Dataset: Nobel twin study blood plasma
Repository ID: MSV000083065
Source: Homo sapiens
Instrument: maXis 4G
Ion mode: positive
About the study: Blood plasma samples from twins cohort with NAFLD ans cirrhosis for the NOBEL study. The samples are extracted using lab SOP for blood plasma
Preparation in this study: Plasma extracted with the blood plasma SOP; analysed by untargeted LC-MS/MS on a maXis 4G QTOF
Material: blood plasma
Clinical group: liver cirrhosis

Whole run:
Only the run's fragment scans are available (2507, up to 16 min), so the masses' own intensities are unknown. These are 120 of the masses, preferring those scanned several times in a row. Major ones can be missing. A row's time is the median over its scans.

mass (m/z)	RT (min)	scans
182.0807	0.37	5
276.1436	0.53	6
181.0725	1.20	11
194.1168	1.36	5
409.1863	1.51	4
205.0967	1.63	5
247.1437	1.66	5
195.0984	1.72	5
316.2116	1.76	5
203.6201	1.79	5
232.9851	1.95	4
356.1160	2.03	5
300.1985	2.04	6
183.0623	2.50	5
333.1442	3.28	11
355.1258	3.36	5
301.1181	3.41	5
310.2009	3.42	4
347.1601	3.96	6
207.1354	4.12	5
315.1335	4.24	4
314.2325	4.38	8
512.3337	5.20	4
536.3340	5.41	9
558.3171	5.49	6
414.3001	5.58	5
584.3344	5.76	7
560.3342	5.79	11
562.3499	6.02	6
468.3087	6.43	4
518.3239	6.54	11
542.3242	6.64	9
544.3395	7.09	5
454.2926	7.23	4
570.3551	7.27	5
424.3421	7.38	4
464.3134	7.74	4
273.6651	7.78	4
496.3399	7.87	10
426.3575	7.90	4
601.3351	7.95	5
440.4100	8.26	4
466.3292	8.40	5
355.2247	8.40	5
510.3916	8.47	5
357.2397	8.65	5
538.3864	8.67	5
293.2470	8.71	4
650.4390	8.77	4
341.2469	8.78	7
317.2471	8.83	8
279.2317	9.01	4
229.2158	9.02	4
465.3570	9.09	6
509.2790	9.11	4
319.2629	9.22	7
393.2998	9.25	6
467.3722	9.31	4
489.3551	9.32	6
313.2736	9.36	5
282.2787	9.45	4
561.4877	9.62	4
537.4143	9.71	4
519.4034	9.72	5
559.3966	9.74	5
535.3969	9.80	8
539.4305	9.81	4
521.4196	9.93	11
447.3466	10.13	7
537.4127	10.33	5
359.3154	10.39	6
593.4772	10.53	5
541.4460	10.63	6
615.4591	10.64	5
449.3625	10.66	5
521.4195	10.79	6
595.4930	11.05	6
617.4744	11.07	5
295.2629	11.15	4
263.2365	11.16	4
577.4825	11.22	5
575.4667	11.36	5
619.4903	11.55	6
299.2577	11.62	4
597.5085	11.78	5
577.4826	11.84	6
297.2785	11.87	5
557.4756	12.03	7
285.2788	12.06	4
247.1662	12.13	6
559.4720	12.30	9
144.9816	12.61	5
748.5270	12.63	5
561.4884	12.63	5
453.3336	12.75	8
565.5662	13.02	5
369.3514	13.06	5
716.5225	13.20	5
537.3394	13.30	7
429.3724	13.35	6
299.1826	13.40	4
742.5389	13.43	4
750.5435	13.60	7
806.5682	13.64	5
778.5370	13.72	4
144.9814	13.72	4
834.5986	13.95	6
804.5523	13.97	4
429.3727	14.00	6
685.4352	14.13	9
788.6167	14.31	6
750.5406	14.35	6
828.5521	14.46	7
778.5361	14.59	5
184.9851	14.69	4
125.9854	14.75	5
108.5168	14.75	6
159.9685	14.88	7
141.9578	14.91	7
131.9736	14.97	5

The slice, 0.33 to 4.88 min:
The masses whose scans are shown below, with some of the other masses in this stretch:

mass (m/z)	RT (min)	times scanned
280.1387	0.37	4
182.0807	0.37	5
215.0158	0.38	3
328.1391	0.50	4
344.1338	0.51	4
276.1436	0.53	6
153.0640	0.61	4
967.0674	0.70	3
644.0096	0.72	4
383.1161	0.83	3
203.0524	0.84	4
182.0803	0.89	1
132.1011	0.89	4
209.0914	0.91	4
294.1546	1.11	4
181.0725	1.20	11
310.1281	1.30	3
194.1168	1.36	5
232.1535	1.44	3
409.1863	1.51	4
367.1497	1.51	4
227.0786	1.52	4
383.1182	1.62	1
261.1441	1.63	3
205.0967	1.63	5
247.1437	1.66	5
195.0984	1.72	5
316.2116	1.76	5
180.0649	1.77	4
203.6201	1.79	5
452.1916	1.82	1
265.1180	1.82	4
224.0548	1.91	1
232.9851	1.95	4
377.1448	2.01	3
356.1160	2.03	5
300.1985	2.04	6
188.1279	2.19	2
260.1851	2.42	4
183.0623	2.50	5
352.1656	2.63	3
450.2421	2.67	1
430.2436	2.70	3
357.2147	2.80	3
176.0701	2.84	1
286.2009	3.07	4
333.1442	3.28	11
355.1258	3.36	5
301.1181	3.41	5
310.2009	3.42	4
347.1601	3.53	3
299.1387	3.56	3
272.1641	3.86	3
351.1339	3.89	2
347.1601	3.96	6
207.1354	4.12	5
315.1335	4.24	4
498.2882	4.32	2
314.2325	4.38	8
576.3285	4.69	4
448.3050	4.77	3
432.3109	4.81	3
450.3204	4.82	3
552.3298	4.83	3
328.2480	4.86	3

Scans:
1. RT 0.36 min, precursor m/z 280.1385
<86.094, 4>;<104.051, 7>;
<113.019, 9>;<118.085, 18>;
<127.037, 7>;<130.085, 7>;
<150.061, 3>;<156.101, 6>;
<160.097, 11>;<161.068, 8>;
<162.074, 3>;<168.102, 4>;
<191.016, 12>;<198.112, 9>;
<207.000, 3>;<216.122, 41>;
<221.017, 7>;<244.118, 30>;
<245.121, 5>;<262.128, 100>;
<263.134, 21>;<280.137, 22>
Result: Likely formula C11H21NO7 ([M+H]+, ion C11H22NO7+). Class: Carboxylic acids and derivatives.
Structure candidates for C11H21NO7 [M+H]+, most likely first: 15% N-(1-Deoxy-1-fructosyl)valine, CC(C)C(NCC1(O)OC(CO)C(O)C1O)C(=O)O; 8% CC(C)C(NCC(=O)C(O)C(O)C(O)CO)C(=O)O; 7% N-(1-deoxy-fructopyranos-1-yl)-valine betaine, CC(C)C(NCC1(O)OCC(O)C(O)C1O)C(=O)O; 70% not listed
Annotated peaks: m/z 280.137 C11H22NO7+ precursor; m/z 262.128 C11H20NO6+ (loss of H2O); m/z 216.122 C10H18NO4+ (loss of CH2O2 + H2O); m/z 198.112 C10H16NO3+; m/z 160.097 C7H14NO3+; m/z 156.101 C8H14NO2+; m/z 130.085 C6H12NO2+; m/z 118.085 C5H12NO2+

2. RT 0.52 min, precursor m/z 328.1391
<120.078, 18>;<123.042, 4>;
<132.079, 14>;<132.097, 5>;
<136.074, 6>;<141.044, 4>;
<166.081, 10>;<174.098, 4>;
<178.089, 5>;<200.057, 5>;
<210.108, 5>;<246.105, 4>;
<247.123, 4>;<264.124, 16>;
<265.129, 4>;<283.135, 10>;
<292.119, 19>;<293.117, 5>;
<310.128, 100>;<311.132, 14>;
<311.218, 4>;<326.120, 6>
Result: The ion is C15H22NO7+.
Annotated peaks: m/z 310.128 C15H20NO6+ (loss of H2O)

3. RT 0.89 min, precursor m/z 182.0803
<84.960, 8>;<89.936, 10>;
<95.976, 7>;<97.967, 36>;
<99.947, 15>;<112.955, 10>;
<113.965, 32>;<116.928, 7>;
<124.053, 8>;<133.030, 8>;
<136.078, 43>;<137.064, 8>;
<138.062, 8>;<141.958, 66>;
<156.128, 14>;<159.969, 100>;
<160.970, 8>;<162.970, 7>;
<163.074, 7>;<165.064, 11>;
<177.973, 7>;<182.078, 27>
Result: Ion formula probably C9H12NO3+. Much of the strong signal is not assigned to this ion.

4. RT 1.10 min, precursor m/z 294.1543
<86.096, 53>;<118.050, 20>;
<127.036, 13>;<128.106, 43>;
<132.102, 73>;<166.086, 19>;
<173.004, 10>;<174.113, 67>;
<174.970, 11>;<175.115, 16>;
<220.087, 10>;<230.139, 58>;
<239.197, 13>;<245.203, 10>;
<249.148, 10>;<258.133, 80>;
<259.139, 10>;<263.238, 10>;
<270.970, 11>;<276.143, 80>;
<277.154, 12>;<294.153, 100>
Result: Likely formula C12H23NO7 ([M+H]+, ion C12H24NO7+). Class: Carboxylic acids and derivatives.
Annotated peaks: m/z 294.153 C12H24NO7+ precursor; m/z 276.143 C12H22NO6+ (loss of H2O); m/z 258.133 C12H20NO5+ (loss of 2 H2O); m/z 230.139 C11H20NO4+ (loss of CH2O2 + H2O); m/z 166.086 C9H12NO2+; m/z 132.102 C6H14NO2+; m/z 128.106 C7H14NO+; m/z 118.050 C4H8NO3+; m/z 86.096 C5H12N+

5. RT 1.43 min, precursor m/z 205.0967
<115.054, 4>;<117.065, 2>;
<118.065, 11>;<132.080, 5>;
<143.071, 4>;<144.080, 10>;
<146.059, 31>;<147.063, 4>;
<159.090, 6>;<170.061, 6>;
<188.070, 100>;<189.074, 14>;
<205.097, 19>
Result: Tryptophan, C11H12N2O2, [M+H]+, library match (level 2). SMILES NC(Cc1c[nH]c2ccccc12)C(=O)O Could also be O=C(O)CNCc1c[nH]c2ccccc12. (Organoheterocyclic compounds / Indoles and derivatives).
Annotated peaks: m/z 205.097 C11H13N2O2+ precursor; m/z 188.070 C11H10NO2+ (loss of NH3); m/z 146.059 C9H8NO+ (loss of C2H5NO); m/z 144.080 C10H10N+ (loss of CH3NO2); m/z 132.080 C9H10N+ (loss of C2H3NO2); m/z 118.065 C8H8N+ (loss of C3H5NO2); m/z 117.065 C4H9N2O2+ (loss of C7H4); m/z 115.054 C9H7+ (loss of C2H6N2O2)

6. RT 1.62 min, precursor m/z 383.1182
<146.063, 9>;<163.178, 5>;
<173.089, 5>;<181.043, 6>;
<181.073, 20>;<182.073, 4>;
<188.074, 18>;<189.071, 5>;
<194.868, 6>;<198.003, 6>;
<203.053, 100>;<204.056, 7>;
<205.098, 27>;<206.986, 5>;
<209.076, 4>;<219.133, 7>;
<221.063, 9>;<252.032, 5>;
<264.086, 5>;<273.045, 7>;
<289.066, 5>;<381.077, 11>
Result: Ion formula probably C14H16N8NaO4+.
Annotated peaks: m/z 289.066 C11H9N6O4+ (loss of C3H7N2Na); m/z 221.063 C7H10N4NaO3+; m/z 203.053 C7H8N4NaO2+; m/z 181.073 C10H10N2Na+

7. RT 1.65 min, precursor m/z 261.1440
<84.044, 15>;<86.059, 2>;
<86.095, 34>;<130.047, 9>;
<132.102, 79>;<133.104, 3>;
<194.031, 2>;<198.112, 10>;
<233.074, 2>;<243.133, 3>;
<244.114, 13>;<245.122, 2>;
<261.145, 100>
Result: C11H20N2O5, seen as [M+H]+. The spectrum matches gamma-Glutamylleucine, CC(C)CC(N=C(O)CCC(N)C(=O)O)C(=O)O (MSI level 2). Stereochemistry is not determined.
Annotated peaks: m/z 261.145 C11H21N2O5+ precursor; m/z 243.133 C11H19N2O4+ (loss of H2O); m/z 198.112 C10H16NO3+ (loss of CH5NO2); m/z 132.102 C6H14NO2+; m/z 86.095 C5H12N+; m/z 84.044 C4H6NO+

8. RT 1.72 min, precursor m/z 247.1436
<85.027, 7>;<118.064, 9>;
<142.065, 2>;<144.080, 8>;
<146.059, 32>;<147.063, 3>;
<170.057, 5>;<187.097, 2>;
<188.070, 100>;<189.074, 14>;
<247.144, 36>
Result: The ion is C14H19N2O2+. Class: Carboxylic acids and derivatives.
Annotated peaks: m/z 247.144 C14H19N2O2+ precursor; m/z 188.070 C11H10NO2+ (loss of C3H9N); m/z 146.059 C9H8NO+; m/z 144.080 C10H10N+; m/z 118.064 C8H8N+; m/z 85.027 C4H5O2+

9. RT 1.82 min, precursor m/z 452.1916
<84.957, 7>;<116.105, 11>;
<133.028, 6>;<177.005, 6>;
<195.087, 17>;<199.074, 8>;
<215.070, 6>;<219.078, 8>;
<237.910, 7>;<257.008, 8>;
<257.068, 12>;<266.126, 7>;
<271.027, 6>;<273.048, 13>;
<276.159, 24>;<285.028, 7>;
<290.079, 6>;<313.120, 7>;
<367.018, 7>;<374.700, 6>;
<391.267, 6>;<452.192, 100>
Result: Precursor loses C6H8O6 to 276.159.

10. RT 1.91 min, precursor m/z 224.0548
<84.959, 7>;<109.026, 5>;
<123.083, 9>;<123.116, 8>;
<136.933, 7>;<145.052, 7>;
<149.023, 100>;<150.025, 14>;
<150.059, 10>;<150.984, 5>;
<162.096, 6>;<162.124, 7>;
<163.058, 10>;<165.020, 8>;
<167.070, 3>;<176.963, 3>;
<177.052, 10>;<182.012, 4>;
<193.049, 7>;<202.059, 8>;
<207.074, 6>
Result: Candidate ion formulas, none certain: C10H10NO5+, score 0.19. Precursor loses C2H5NO2 to 149.023.

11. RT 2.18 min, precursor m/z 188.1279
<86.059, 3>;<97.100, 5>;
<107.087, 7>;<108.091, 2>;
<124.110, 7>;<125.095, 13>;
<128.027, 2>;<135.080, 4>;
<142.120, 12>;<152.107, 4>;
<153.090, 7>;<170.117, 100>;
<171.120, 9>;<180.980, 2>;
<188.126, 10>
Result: Likely formula C9H17NO3 ([M+H]+, ion C9H18NO3+). Class: Fatty Acyls.
Structure candidates for C9H17NO3 [M+H]+, most likely first: 43% 9-amino-9-oxononanoic acid, NC(=O)CCCCCCCC(=O)O; 7% 8-amino-7-oxononanoic acid, CC(N)C(=O)CCCCCC(=O)O; 5% 8-amino-2-methyl-8-oxooctanoic acid, CC(CCCCCC(N)=O)C(=O)O; 45% not listed
Annotated peaks: m/z 188.126 C9H18NO3+ precursor; m/z 170.117 C9H16NO2+ (loss of H2O); m/z 153.090 C9H13O2+ (loss of H2O + NH3); m/z 152.107 C9H14NO+ (loss of 2 H2O); m/z 135.080 C9H11O+ (loss of 2 H2O + NH3); m/z 125.095 C8H13O+ (loss of CH5NO2); m/z 97.100 C7H13+ (loss of C2H5NO3)

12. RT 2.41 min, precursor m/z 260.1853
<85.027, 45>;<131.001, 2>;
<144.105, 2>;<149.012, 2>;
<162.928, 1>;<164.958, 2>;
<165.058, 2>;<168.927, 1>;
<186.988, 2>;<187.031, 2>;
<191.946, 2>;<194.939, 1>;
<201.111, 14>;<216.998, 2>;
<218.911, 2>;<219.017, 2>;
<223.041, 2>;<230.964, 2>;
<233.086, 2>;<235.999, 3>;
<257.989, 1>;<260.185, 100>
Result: The ion is C13H26NO4+. Class: Fatty Acyls.
Annotated peaks: m/z 260.185 C13H26NO4+ precursor; m/z 201.111 C10H17O4+ (loss of C3H9N); m/z 85.027 C4H5O2+

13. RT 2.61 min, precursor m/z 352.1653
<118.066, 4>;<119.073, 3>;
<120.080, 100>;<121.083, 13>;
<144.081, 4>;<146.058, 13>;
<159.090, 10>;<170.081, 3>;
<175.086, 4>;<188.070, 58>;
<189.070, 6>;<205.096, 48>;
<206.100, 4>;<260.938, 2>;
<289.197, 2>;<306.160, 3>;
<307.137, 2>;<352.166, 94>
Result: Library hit: H-phe-trp-oh; C20H21N3O3; [M+H]+; NC(Cc1ccccc1)C(=O)NC(Cc1c[nH]c2ccccc12)C(=O)O.
Annotated peaks: m/z 352.166 C20H22N3O3+ precursor; m/z 205.096 C11H13N2O2+ (piece *NC(Cc1c[nH]c2ccccc12)C(=O)O); m/z 188.070 C11H10NO2+ (piece *C(Cc1c[nH]c2ccccc12)C(=O)O); m/z 175.086 C10H11N2O+; m/z 120.080 C8H10N+ phenylalanine immonium

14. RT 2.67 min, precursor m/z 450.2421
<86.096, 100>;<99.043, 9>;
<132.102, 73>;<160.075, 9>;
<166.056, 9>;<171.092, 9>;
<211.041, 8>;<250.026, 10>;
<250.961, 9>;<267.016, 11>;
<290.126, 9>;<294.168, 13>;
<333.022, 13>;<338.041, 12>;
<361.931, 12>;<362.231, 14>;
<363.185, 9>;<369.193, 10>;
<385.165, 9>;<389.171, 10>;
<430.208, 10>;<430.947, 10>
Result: Small ions: 132.102 C6H14NO2+, 86.096 C5H12N+. Possible markers: 86.096 (leucine or isoleucine immonium).

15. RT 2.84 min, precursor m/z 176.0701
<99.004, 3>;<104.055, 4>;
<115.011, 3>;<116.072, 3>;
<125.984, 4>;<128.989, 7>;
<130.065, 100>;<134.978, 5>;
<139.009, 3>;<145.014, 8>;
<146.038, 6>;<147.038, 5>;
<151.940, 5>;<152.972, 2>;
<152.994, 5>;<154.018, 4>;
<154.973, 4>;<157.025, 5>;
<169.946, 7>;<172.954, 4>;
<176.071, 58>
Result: Likely formula C10H9NO2 ([M+H]+, ion C10H10NO2+).
Structure candidates for C10H9NO2 [M+H]+, most likely first: 19% Indole-3-acetic acid, O=C(O)Cc1c[nH]c2ccccc12; 81% not listed
Annotated peaks: m/z 176.071 C10H10NO2+ precursor; m/z 130.065 C9H8N+ (loss of CH2O2)

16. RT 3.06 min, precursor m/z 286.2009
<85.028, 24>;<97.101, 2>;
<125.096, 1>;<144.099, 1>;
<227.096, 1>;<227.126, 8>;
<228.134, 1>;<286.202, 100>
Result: CAR 8:1, C15H27NO4, [M+H]+ (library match).
Annotated peaks: m/z 286.202 C15H28NO4+ precursor; m/z 227.126 C12H19O4+ (loss of C3H9N); m/z 125.096 C8H13O+; m/z 97.101 C7H13+; m/z 85.028 C4H5O2+

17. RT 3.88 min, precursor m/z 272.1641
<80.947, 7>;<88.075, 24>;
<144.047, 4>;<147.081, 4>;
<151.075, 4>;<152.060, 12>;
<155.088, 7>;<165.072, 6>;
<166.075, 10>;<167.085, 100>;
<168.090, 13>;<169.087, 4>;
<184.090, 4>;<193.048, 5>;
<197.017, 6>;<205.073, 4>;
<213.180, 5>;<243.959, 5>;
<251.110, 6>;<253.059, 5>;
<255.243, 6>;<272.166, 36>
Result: Likely formula C17H21NO2 ([M+H]+, ion C17H22NO2+). Class: Benzene and substituted derivatives.
Structure candidates for C17H21NO2 [M+H]+, most likely first: 43% Diphenhydramine-N-oxide, C[N+](C)([O-])CCOC(c1ccccc1)c1ccccc1; 57% not listed
Annotated peaks: m/z 272.166 C17H22NO2+ precursor; m/z 167.085 C13H11+; m/z 151.075 C9H11O2+; m/z 88.075 C4H10NO+

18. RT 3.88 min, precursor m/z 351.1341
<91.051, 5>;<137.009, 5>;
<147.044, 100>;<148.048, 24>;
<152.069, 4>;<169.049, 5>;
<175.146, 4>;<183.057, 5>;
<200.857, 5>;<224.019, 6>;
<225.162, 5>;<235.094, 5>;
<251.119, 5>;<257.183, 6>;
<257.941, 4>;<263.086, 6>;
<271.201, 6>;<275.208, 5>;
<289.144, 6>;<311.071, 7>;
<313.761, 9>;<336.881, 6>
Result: Ion formula probably C20H19N2O4+.
Annotated peaks: m/z 235.094 C13H15O4+; m/z 169.049 C8H9O4+; m/z 147.044 C9H7O2+

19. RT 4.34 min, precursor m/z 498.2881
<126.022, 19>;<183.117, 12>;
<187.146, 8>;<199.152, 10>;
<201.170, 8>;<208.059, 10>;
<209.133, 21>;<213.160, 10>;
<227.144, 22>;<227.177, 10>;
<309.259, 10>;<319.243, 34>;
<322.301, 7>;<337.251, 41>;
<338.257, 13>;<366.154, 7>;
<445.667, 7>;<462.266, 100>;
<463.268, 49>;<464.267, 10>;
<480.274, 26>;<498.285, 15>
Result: The ion is C26H44NO6S+.
Annotated peaks: m/z 498.285 C26H44NO6S+ precursor; m/z 480.274 C26H42NO5S+ (loss of H2O); m/z 462.266 C26H40NO4S+ (loss of 2 H2O); m/z 337.251 C24H33O+; m/z 319.243 C21H35S+; m/z 309.259 C20H37S+; m/z 208.059 C10H10NO4+; m/z 126.022 C2H8NO3S+

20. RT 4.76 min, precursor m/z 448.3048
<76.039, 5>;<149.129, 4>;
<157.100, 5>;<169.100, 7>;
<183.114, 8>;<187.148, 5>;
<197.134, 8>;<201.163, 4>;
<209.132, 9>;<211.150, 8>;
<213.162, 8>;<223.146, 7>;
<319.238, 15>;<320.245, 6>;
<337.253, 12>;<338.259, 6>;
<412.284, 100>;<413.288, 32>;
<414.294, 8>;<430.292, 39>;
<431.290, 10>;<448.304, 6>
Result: The ion is C26H42NO5+. Class: Steroids and steroid derivatives.
Annotated peaks: m/z 448.304 C26H42NO5+ precursor; m/z 430.292 C26H40NO4+ (loss of H2O); m/z 412.284 C26H38NO3+ (loss of 2 H2O); m/z 223.146 C17H19+; m/z 213.162 C16H21+; m/z 209.132 C16H17+; m/z 201.163 C15H21+; m/z 187.148 C14H19+; m/z 169.100 C13H13+; m/z 157.100 C12H13+; m/z 76.039 C2H6NO2+

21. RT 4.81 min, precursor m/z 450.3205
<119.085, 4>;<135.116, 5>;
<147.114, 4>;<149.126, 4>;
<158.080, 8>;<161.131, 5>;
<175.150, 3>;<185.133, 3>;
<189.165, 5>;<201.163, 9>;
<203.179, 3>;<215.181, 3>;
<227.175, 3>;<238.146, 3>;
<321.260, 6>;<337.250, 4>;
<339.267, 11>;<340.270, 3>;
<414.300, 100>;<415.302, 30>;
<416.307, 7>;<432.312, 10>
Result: The ion is C26H44NO5+. This scan alone may not settle the call.

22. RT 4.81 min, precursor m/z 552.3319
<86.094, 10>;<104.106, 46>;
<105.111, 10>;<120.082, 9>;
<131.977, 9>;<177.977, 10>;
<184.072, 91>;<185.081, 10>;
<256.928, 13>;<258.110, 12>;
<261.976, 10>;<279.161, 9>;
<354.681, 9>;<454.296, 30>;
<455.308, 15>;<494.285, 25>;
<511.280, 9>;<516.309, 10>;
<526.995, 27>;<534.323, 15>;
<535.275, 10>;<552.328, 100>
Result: The ion is C26H51NO9P+. This scan alone may not settle the call.

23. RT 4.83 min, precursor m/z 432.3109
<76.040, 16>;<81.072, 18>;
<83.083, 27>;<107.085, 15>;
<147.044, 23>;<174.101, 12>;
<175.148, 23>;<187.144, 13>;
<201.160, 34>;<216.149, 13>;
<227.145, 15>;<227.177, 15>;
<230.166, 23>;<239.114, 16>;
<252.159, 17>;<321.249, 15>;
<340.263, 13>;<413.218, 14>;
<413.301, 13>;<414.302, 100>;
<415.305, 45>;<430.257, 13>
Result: The ion is C26H42NO4+.

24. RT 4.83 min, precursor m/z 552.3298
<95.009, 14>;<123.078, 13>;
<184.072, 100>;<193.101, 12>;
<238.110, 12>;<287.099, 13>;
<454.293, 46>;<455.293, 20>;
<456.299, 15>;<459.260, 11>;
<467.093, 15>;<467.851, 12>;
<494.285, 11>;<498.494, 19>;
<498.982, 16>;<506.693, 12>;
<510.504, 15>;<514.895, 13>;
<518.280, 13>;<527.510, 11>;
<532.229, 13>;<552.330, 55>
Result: Ion formula probably C26H51NO9P+. This scan alone may not settle the call.

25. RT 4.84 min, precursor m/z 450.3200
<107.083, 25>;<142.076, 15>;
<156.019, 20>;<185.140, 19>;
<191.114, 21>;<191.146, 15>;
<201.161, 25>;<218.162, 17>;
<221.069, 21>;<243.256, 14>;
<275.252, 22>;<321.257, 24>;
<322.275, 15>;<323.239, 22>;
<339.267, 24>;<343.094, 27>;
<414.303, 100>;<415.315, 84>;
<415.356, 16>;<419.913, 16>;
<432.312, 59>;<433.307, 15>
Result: Ion formula probably C26H44NO5+. Much of the strong signal is not assigned to this ion.

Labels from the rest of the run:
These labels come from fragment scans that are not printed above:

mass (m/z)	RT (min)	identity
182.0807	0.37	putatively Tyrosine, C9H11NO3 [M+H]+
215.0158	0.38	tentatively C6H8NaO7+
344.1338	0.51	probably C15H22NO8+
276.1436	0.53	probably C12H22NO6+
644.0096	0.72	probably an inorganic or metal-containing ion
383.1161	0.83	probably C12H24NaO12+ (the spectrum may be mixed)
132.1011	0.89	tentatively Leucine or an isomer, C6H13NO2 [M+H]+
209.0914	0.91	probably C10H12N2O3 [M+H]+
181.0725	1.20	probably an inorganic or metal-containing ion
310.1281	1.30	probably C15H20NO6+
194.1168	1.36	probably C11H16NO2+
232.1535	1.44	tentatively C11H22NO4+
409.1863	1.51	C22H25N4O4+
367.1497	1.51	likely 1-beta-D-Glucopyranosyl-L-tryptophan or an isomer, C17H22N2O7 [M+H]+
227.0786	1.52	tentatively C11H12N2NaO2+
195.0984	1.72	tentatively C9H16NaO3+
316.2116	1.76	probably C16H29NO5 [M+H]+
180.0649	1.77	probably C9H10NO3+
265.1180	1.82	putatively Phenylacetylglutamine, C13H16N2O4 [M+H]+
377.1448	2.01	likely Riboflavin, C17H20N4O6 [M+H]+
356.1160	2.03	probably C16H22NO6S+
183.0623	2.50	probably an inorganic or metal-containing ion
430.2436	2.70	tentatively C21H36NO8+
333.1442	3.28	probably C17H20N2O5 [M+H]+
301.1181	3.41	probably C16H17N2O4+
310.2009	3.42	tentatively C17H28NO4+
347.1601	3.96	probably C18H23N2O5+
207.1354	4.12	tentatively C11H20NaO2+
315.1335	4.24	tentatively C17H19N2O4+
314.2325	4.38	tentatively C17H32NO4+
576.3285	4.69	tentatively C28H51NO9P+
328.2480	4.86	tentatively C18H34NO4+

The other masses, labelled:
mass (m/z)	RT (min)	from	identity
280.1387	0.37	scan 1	probably C11H21NO7 [M+H]+
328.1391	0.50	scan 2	C15H22NO7+
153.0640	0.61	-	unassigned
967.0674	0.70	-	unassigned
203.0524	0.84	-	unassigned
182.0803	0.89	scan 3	tentatively C9H12NO3+ (the spectrum may be mixed)
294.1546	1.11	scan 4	probably C12H23NO7 [M+H]+
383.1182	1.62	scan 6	tentatively C14H16N8NaO4+
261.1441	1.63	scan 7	putatively gamma-Glutamylleucine or an isomer, C11H20N2O5 [M+H]+
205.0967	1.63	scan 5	putatively Tryptophan or an isomer, C11H12N2O2 [M+H]+
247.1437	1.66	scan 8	C14H19N2O2+
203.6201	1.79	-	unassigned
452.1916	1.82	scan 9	unassigned
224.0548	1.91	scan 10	unassigned
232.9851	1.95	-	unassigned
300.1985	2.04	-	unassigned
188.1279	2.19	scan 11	probably C9H17NO3 [M+H]+
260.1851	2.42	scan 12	C13H26NO4+
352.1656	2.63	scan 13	putatively H-phe-trp-oh, C20H21N3O3 [M+H]+
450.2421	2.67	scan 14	unassigned
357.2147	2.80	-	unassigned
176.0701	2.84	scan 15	probably C10H9NO2 [M+H]+
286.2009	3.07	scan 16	putatively CAR 8:1, C15H27NO4 [M+H]+
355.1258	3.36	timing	probably [M+Na]+ of the molecule that gives 333.1442 (C17H20N2O5)
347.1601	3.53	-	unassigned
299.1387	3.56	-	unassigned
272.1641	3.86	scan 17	probably C17H21NO2 [M+H]+
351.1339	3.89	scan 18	tentatively C20H19N2O4+
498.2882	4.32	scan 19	C26H44NO6S+
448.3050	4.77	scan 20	C26H42NO5+
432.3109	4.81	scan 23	probably C26H42NO4+
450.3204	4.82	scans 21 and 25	probably C26H44NO5+
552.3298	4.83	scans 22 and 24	probably C26H51NO9P+

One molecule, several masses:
- At 3.28 min, 2 masses probably come from one molecule, C17H20N2O5: 333.1442 [M+H]+ and 355.1258 [M+Na]+.